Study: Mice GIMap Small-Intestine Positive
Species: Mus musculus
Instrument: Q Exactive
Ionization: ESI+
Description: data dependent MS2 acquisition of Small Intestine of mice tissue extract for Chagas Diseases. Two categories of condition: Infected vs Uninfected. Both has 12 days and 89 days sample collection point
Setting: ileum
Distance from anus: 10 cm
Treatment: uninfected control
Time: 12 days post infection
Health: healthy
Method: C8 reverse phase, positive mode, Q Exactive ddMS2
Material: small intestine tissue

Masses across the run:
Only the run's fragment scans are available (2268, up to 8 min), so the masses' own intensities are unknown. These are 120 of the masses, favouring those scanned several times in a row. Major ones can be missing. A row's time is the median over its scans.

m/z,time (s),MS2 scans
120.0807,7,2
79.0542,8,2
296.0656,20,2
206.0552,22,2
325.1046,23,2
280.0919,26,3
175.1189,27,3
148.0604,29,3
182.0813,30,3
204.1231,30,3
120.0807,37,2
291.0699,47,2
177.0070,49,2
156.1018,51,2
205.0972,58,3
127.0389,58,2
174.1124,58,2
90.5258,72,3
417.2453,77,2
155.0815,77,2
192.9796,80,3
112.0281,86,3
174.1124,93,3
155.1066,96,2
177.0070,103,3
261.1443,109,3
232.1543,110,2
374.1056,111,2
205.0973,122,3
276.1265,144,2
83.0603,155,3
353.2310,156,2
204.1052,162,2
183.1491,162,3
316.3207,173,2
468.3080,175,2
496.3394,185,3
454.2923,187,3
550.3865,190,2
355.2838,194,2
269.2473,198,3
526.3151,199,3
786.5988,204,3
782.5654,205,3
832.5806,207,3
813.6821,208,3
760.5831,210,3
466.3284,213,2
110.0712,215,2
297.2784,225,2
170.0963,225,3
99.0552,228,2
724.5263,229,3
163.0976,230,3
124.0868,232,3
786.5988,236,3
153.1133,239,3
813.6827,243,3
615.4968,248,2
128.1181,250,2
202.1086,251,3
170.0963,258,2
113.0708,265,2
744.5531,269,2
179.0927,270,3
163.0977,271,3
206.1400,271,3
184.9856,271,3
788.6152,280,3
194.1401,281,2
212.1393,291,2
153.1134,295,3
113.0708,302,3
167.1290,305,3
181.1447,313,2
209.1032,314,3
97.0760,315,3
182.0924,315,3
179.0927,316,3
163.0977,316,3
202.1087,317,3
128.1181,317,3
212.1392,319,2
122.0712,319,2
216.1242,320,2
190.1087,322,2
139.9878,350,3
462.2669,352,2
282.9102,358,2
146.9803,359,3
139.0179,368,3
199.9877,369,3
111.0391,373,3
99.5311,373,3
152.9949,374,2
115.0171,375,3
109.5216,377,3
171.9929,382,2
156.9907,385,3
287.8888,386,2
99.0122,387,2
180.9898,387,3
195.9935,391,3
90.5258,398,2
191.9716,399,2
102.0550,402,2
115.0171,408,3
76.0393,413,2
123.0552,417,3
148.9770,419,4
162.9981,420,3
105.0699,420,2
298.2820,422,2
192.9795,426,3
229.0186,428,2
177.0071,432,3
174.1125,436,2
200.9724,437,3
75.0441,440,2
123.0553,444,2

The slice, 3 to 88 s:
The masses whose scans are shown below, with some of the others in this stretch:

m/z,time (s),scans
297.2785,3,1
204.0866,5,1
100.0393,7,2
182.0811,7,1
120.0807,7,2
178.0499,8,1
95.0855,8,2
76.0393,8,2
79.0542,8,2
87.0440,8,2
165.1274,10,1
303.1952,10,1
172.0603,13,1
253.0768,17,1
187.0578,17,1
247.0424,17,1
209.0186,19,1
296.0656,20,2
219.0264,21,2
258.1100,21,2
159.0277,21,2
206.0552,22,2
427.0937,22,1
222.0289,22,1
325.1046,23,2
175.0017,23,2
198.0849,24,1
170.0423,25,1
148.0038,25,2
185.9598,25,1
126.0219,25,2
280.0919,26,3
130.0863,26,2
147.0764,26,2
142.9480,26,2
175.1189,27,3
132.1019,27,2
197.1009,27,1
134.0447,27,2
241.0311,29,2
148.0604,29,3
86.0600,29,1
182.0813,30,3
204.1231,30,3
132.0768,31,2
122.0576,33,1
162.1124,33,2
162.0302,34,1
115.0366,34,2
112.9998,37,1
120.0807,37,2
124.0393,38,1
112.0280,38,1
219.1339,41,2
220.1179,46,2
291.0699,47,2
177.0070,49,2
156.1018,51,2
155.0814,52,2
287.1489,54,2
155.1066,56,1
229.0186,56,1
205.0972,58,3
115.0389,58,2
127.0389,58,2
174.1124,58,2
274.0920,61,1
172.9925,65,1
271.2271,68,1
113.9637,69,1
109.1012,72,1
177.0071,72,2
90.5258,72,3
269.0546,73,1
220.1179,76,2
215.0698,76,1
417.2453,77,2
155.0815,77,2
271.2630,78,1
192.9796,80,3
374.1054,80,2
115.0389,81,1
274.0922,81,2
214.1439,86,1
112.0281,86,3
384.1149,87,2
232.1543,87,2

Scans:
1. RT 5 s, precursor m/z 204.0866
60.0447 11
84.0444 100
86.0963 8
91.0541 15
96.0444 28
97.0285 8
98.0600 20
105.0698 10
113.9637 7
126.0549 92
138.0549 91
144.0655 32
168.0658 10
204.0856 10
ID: [M+H-H2O]+ of C8H15NO6; probably N-acetylglucosamine, CC(=O)NC1C(O)OC(CO)C(O)C1O or a near isomer. (p = 0.76).
Candidates for C8H15NO6 [M+H-H2O]+, with the chance of each: N-acetylglucosamine, CC(=O)NC1C(O)OC(CO)C(O)C1O (26%); N-Acetyl-D-Mannosamine, CC(=O)NC(C=O)C(O)C(O)C(O)CO (5%); not listed (69%)
Annotated peaks: 204.0856 = C8H14NO5+ (precursor); 168.0658 = C8H10NO3+ (loss of 2 H2O); 144.0655 = C6H10NO3+ (loss of C2H4O2); 138.0549 = C7H8NO2+; 126.0549 = C6H8NO2+ (loss of C2H6O3); 98.0600 = C5H8NO+; 97.0285 = C5H5O2+; 96.0444 = C5H6NO+; 91.0541 = C7H7+; 86.0963 = C5H12N+; 84.0444 = C4H6NO+; 60.0447 = C2H6NO+

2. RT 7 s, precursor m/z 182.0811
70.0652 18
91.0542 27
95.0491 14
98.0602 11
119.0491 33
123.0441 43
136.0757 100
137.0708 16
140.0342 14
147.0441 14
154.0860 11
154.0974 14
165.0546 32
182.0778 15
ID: [M+H]+ of C9H11NO3; a weak lead is Tyrosine, NC(Cc1ccc(O)cc1)C(=O)O or something close to it. (p = 0.51). Likely class: Carboxylic acids and derivatives.
Candidates for C9H11NO3 [M+H]+, with the chance of each: Tyrosine, NC(Cc1ccc(O)cc1)C(=O)O (43%); not listed (57%)
Annotated peaks: 165.0546 = C9H9O3+ (loss of NH3); 154.0860 = C8H12NO2+ (loss of CO); 147.0441 = C9H7O2+ (loss of H2O + NH3); 140.0342 = C6H6NO3+ (loss of C3H6); 136.0757 = C8H10NO+ (loss of CH2O2); 123.0441 = C7H7O2+ (loss of C2H5NO); 119.0491 = C8H7O+ (loss of CH5NO2); 98.0602 = C5H8NO+ (loss of C4H4O2); 95.0491 = C6H7O+ (loss of C3H5NO2); 91.0542 = C7H7+ (loss of C2H5NO3); 70.0652 = C4H8N+

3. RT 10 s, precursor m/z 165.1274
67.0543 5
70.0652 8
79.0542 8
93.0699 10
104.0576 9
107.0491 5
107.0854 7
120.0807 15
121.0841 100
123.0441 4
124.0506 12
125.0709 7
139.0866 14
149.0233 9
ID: Small ions: 120.0807 C8H10N+, 107.0854 C8H11+, 93.0699 C7H9+, 79.0542 C6H7+.

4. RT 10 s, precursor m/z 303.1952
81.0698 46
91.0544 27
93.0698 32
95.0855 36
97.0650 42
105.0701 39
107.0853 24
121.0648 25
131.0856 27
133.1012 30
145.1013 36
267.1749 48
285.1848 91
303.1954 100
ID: Mass differences fit H2O to 285.1848, 2 H2O to 267.1749. Small ions: 145.1013 C11H13+, 133.1012 C10H13+, 131.0856 C10H11+, 121.0648 C8H9O+, 107.0853 C8H11+, 105.0701 C8H9+, 97.0650 C6H9O+, 95.0855 C7H11+, 93.0698 C7H9+, 91.0544 C7H7+, 81.0698 C6H9+. Possible markers: 91.0544 (benzyl or tropylium).

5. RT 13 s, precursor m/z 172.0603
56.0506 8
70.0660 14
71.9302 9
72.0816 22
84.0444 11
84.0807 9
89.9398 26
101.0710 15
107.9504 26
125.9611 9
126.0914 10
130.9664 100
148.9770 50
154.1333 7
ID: Ion formula C7H10NO4+; adduct and structure open. A better scan would help confirm this. Some main peaks are unassigned, so the spectrum may be mixed.

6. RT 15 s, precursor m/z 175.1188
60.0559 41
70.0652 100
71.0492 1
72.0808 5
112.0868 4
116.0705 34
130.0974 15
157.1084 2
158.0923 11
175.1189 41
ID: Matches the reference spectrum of Arginine. Formula C6H14N4O2, ion [M+H]+, structure N=C(N)NCCCC(N)C(=O)O. No standard was run, so an isomer is possible.
Annotated peaks: 175.1189 = C6H15N4O2+ (precursor); 158.0923 = C6H12N3O2+ (loss of NH3); 130.0974 = C5H12N3O+ (loss of CH3NO); 116.0705 = C5H10NO2+ from *CCCC(N)C(=O)O; 112.0868 = C5H10N3+ (loss of CH5NO2); 72.0808 = C4H10N+; 71.0492 = C4H7O+; 70.0652 = C4H8N+

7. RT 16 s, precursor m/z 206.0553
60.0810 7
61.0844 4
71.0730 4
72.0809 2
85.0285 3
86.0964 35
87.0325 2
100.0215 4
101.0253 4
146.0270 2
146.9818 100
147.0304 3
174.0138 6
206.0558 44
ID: Likely Phosphocholine, C[N+](C)(C)CCOP(=O)([O-])O (C5H14NO4P, [M+Na]+). (p = 0.72).
Candidates for C5H14NO4P [M+Na]+, with the chance of each: Phosphocholine, C[N+](C)(C)CCOP(=O)([O-])O (72%); not listed (28%)
Annotated peaks: 206.0558 = C5H14NNaO4P+ (precursor); 146.9818 = C2H5NaO4P+ (loss of C3H9N); 86.0964 = C5H12N+; 60.0810 = C3H10N+ protonated trimethylamine

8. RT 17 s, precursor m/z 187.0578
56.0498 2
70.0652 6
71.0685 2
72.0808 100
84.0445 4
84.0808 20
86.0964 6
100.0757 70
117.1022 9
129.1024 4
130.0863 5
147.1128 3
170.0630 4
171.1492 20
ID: No annotation.

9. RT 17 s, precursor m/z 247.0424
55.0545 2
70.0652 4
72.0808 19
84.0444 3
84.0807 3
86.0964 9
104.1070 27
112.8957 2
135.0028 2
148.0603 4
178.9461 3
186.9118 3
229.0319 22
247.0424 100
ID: Candidate ion formulas, none certain: C5H15N2O5S2+, score 0.18. Mass differences fit H2O to 229.0319. Small ions: 84.0444 C4H6NO+.

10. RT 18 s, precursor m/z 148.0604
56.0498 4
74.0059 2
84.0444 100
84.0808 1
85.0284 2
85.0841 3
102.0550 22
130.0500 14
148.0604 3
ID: [M+H]+ of glutamic acid (C5H9NO4); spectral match. NC(CCC(=O)O)C(=O)O Regioisomers cannot be ruled out by MS2.
Annotated peaks: 148.0604 = C5H10NO4+ (precursor); 130.0500 = C5H8NO3+ (loss of H2O); 102.0550 = C4H8NO2+ (loss of CH2O2); 85.0284 = C4H5O2+ (loss of CH5NO2); 84.0444 = C4H6NO+ (loss of CH2O2 + H2O); 56.0498 = C3H6N+ (loss of C2H4O4)

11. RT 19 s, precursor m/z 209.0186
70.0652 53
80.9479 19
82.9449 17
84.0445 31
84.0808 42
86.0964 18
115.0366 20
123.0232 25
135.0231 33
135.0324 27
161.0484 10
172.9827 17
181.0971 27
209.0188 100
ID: Small ions: 84.0445 C4H6NO+. Possible markers: 84.0445 (glutamate or glutamine fragment).

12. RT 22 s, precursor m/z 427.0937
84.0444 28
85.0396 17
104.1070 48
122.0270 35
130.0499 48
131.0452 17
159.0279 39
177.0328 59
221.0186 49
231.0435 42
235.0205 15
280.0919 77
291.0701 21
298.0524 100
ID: Mass differences fit C5H7NO3 to 298.0524. Small ions: 130.0499 C5H8NO3+, 104.1070 C5H14NO+, 85.0396 C3H5N2O+, 84.0444 C4H6NO+. Possible markers: 104.1070 (choline), 84.0444 (glutamate or glutamine fragment).

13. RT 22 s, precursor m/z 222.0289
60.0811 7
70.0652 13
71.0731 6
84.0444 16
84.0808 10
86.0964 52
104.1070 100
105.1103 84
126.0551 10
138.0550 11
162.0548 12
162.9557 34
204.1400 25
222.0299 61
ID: Comes out with scan 7, and the two masses fit one molecule, C5H14NO4P, as [M+Na]+ there and [M+K]+ here. So this ion is probably C5H14KNO4P+.
Annotated peaks: 222.0299 = C5H14KNO4P+ (precursor); 162.9557 = C2H5KO4P+ (loss of C3H9N); 104.1070 = C5H14NO+; 86.0964 = C5H12N+; 84.0808 = C5H10N+; 84.0444 = C4H6NO+; 70.0652 = C4H8N+; 60.0811 = C3H10N+

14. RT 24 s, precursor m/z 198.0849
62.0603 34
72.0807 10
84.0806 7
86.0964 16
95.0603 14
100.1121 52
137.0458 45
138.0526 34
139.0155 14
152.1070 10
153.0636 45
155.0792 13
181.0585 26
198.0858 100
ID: Ion formula C6H13N3NaO3+; adduct and structure open. (p = 0.94).
Annotated peaks: 198.0858 = C6H13N3NaO3+ (precursor); 181.0585 = C6H10N2NaO3+ (loss of NH3); 155.0792 = C5H12N2NaO2+ (loss of HNCO); 153.0636 = C5H10N2NaO2+ (loss of CH3NO); 138.0526 = C5H9NNaO2+ (loss of CH4N2O); 95.0603 = C5H7N2+; 86.0964 = C5H12N+; 84.0806 = C5H10N+; 72.0807 = C4H10N+; 62.0603 = C2H8NO+

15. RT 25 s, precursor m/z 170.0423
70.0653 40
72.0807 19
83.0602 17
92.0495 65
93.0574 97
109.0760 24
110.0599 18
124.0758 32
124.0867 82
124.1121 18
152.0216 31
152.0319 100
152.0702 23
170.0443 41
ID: Comes out with scan 10, and together they fit one molecule, C5H9NO4, as [M+H]+ there and [M+Na]+ here. [M+Na]+ of C5H9NO4; best candidate, uncertain: glutamic acid, NC(CCC(=O)O)C(=O)O.

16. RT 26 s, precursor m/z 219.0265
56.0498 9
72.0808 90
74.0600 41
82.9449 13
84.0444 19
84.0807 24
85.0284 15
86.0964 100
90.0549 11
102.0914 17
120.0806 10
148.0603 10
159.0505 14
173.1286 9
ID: Small ions: 90.0549 C3H8NO2+, 85.0284 C4H5O2+, 84.0444 C4H6NO+, 74.0600 C3H8NO+, 56.0498 C3H6N+. Possible markers: 84.0444 (glutamate or glutamine fragment).

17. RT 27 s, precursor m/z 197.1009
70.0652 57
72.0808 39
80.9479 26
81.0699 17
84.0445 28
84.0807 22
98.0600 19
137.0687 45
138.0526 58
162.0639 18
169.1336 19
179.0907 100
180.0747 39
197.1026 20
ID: This mass peaks at the same time as that of scan 6, and together they fit one molecule, C6H14N4O2, as [M+H]+ there and [M+Na]+ here. Likely Arginine, NC(N)=NCCCC(N)C(=O)O (C6H14N4O2, [M+Na]+). (p = 0.77). Likely class: Carboxylic acids and derivatives.
Candidates for C6H14N4O2 [M+Na]+, with the chance of each: Arginine, NC(N)=NCCCC(N)C(=O)O (77%); not listed (23%)
Annotated peaks: 197.1026 = C6H14N4NaO2+ (precursor); 180.0747 = C6H11N3NaO2+ (loss of NH3); 179.0907 = C6H12N4NaO+ (loss of H2O); 138.0526 = C5H9NNaO2+ (loss of CH5N3); 137.0687 = C5H10N2NaO+ (loss of CH4N2O); 98.0600 = C5H8NO+ (loss of CH6N3NaO); 84.0807 = C5H10N+; 84.0445 = C4H6NO+; 72.0808 = C4H10N+; 70.0652 = C4H8N+

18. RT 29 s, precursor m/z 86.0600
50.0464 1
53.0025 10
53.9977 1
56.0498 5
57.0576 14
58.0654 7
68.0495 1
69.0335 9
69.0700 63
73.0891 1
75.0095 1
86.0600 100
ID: C4H8NO+; most likely C4H7NO as [M+H]+. No structure assigned.

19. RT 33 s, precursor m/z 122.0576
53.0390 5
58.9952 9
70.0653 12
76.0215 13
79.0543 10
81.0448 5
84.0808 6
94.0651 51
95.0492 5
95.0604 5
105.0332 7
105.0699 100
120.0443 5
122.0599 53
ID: C7H8NO+; most likely C7H7NO as [M+H]+. No structure assigned.

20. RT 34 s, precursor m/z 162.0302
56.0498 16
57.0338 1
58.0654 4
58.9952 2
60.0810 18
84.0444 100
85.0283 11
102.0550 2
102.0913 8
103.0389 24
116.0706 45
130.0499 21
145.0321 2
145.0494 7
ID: Small ions: 85.0283 C4H5O2+, 84.0444 C4H6NO+, 56.0498 C3H6N+. Possible markers: 84.0444 (glutamate or glutamine fragment).

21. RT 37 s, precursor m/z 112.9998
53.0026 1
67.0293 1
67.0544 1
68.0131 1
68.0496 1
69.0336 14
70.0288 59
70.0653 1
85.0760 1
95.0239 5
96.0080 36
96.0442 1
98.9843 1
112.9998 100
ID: Not annotated.

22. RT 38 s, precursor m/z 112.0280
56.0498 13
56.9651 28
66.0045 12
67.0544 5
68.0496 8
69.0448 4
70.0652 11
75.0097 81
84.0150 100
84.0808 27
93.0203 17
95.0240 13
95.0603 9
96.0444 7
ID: Small ions: 95.0240 C4H3N2O+.

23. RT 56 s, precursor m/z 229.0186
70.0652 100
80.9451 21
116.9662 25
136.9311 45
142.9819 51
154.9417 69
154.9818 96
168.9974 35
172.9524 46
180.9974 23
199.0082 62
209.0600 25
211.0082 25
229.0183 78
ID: Mass differences fit H2O to 211.0082, CH2O to 199.0082, C2H4O2 to 168.9974.

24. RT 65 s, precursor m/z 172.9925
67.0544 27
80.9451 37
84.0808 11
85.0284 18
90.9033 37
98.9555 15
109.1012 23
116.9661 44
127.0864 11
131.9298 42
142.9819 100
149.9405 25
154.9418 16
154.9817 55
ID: Mass differences fit H2O to 154.9817, CH2O to 142.9819.

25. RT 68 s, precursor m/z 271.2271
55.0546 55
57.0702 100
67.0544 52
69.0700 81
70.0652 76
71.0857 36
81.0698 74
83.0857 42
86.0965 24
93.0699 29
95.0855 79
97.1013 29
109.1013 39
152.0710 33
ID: Small ions: 109.1013 C8H13+, 97.1013 C7H13+, 95.0855 C7H11+, 83.0857 C6H11+, 81.0698 C6H9+, 71.0857 C5H11+, 70.0652 C4H8N+, 69.0700 C5H9+, 67.0544 C5H7+, 57.0702 C4H9+, 55.0546 C4H7+. Possible markers: 70.0652 (proline immonium).

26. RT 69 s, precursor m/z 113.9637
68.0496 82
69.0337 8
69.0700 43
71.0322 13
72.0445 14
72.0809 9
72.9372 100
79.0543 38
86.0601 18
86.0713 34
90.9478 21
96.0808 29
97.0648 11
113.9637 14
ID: Reads as iron adduct ion (FeC2H4NO+). (p = 0.97)

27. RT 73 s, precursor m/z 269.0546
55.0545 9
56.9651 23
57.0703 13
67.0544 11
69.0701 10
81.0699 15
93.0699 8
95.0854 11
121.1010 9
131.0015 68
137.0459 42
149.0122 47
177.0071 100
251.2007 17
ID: Reads as metal adduct ion. (p = 0.50)

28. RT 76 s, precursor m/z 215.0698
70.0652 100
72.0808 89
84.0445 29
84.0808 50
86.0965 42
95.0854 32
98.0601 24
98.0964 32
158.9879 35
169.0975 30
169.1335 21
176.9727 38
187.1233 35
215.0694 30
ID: Small ions: 98.0964 C6H12N+, 98.0601 C5H8NO+, 86.0965 C5H12N+, 84.0808 C5H10N+, 84.0445 C4H6NO+, 72.0808 C4H10N+, 70.0652 C4H8N+. Possible markers: 86.0965 (leucine or isoleucine immonium), 84.0808 (lysine or pipecolate immonium), 84.0445 (glutamate or glutamine fragment).

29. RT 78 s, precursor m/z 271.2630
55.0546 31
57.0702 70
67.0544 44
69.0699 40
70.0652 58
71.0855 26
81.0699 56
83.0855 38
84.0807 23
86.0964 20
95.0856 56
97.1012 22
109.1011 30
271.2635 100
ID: Small ions: 97.1012 C7H13+, 83.0855 C6H11+, 71.0855 C5H11+, 70.0652 C4H8N+, 69.0699 C5H9+, 67.0544 C5H7+, 57.0702 C4H9+, 55.0546 C4H7+. Possible markers: 70.0652 (proline immonium).

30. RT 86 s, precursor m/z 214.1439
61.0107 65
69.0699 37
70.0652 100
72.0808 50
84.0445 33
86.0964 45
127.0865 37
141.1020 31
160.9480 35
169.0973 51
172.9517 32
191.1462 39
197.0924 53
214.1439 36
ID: Ion formula probably C11H20NO3+. (p = 0.54).
Annotated peaks: 214.1439 = C11H20NO3+ (precursor); 86.0964 = C5H12N+; 84.0445 = C4H6NO+; 72.0808 = C4H10N+; 70.0652 = C4H8N+; 69.0699 = C5H9+

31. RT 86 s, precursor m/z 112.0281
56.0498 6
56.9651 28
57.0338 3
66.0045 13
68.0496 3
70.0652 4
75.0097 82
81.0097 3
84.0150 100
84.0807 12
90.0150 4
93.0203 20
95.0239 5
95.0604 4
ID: Unassigned.

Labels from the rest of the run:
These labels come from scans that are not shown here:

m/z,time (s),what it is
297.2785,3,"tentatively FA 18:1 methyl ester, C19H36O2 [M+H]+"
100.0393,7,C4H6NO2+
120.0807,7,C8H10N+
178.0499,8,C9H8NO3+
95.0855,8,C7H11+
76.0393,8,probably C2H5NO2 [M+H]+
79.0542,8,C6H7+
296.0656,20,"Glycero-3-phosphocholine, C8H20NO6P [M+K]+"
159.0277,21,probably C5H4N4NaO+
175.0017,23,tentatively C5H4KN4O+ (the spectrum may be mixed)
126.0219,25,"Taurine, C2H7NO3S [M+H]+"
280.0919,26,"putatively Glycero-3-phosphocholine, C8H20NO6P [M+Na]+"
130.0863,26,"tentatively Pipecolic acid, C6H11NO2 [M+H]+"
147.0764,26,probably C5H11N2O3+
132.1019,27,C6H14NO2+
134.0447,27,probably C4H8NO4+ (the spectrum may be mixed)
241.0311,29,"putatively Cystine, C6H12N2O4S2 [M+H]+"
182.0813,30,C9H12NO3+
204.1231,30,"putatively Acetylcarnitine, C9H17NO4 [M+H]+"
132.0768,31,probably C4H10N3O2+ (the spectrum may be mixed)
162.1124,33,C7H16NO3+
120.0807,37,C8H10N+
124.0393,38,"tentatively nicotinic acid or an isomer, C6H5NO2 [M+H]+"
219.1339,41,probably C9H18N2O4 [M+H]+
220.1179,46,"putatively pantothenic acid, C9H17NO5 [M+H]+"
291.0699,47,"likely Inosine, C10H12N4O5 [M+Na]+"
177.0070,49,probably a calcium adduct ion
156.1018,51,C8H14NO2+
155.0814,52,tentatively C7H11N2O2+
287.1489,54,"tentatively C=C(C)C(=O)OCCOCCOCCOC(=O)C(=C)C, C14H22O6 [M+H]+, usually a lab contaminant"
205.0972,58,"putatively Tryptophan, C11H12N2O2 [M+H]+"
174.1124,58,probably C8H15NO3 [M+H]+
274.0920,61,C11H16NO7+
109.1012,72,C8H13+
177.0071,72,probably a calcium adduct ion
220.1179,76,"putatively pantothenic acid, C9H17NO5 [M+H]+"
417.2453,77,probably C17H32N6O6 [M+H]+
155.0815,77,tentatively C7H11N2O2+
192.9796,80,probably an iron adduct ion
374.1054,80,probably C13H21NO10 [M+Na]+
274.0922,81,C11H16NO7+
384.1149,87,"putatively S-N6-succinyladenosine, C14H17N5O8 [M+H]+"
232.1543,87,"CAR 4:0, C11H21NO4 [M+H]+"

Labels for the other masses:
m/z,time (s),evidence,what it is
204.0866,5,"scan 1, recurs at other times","likely N-acetylglucosamine or an isomer, C8H15NO6 [M+H-H2O]+ (perhaps background, or a peak's tail)"
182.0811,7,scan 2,"tentatively Tyrosine or an isomer, C9H11NO3 [M+H]+"
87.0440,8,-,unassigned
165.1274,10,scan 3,unassigned
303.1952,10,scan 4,unassigned
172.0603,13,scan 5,probably C7H10NO4+ (the spectrum may be mixed)
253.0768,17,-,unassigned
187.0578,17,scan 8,unassigned
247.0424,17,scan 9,unassigned
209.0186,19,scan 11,unassigned
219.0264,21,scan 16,unassigned
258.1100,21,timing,probably [M+H]+ of the molecule that gives 280.0919 (putatively Glycero-3-phosphocholine)
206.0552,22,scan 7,"likely Phosphocholine, C5H14NO4P [M+Na]+"
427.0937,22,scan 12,unassigned
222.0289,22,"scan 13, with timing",probably [M+K]+ of the molecule that gives 206.0552 (likely Phosphocholine)
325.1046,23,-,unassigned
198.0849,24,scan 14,C6H13N3NaO3+
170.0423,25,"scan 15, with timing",probably [M+Na]+ of the molecule that gives 148.0604 (putatively glutamic acid)
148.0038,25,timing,probably [M+Na]+ of the molecule that gives 126.0219 (Taurine)
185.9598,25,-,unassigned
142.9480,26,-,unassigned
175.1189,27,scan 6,"putatively Arginine, C6H14N4O2 [M+H]+"
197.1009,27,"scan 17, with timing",probably [M+Na]+ of the molecule that gives 175.1189 (putatively Arginine)
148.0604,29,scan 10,"putatively glutamic acid, C5H9NO4 [M+H]+"
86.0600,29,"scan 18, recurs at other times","probably C4H7NO [M+H]+ (perhaps background, or a peak's tail)"
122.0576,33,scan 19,probably C7H7NO [M+H]+
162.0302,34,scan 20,unassigned
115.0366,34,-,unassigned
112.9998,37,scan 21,unassigned
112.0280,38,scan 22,unassigned
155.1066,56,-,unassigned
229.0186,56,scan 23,unassigned
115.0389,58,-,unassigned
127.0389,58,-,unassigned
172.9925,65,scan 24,unassigned
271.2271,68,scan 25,unassigned
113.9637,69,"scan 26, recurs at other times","probably an iron adduct ion (perhaps background, or a peak's tail)"
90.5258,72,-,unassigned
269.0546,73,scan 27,probably a metal adduct ion
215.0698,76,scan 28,unassigned
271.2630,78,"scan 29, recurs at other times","unassigned (perhaps background, or a peak's tail)"
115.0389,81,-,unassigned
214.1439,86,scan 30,tentatively C11H20NO3+
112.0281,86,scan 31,unassigned

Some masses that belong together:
- At 22 s, 2 masses probably come from one molecule, likely Phosphocholine (C5H14NO4P): 206.0552 [M+Na]+ and 222.0289 [M+K]+.
- At 25 s, 2 masses probably come from one molecule, Taurine (C2H7NO3S): 126.0219 [M+H]+ and 148.0038 [M+Na]+.
- At 26 s, 2 masses probably come from one molecule, putatively Glycero-3-phosphocholine (C8H20NO6P): 280.0919 [M+Na]+ and 258.1100 [M+H]+.
- At 27 s, 2 masses probably come from one molecule, putatively Arginine (C6H14N4O2): 175.1189 [M+H]+ and 197.1009 [M+Na]+.
- At 29 s, 2 masses probably come from one molecule, putatively glutamic acid (C5H9NO4): 148.0604 [M+H]+ and 170.0423 [M+Na]+.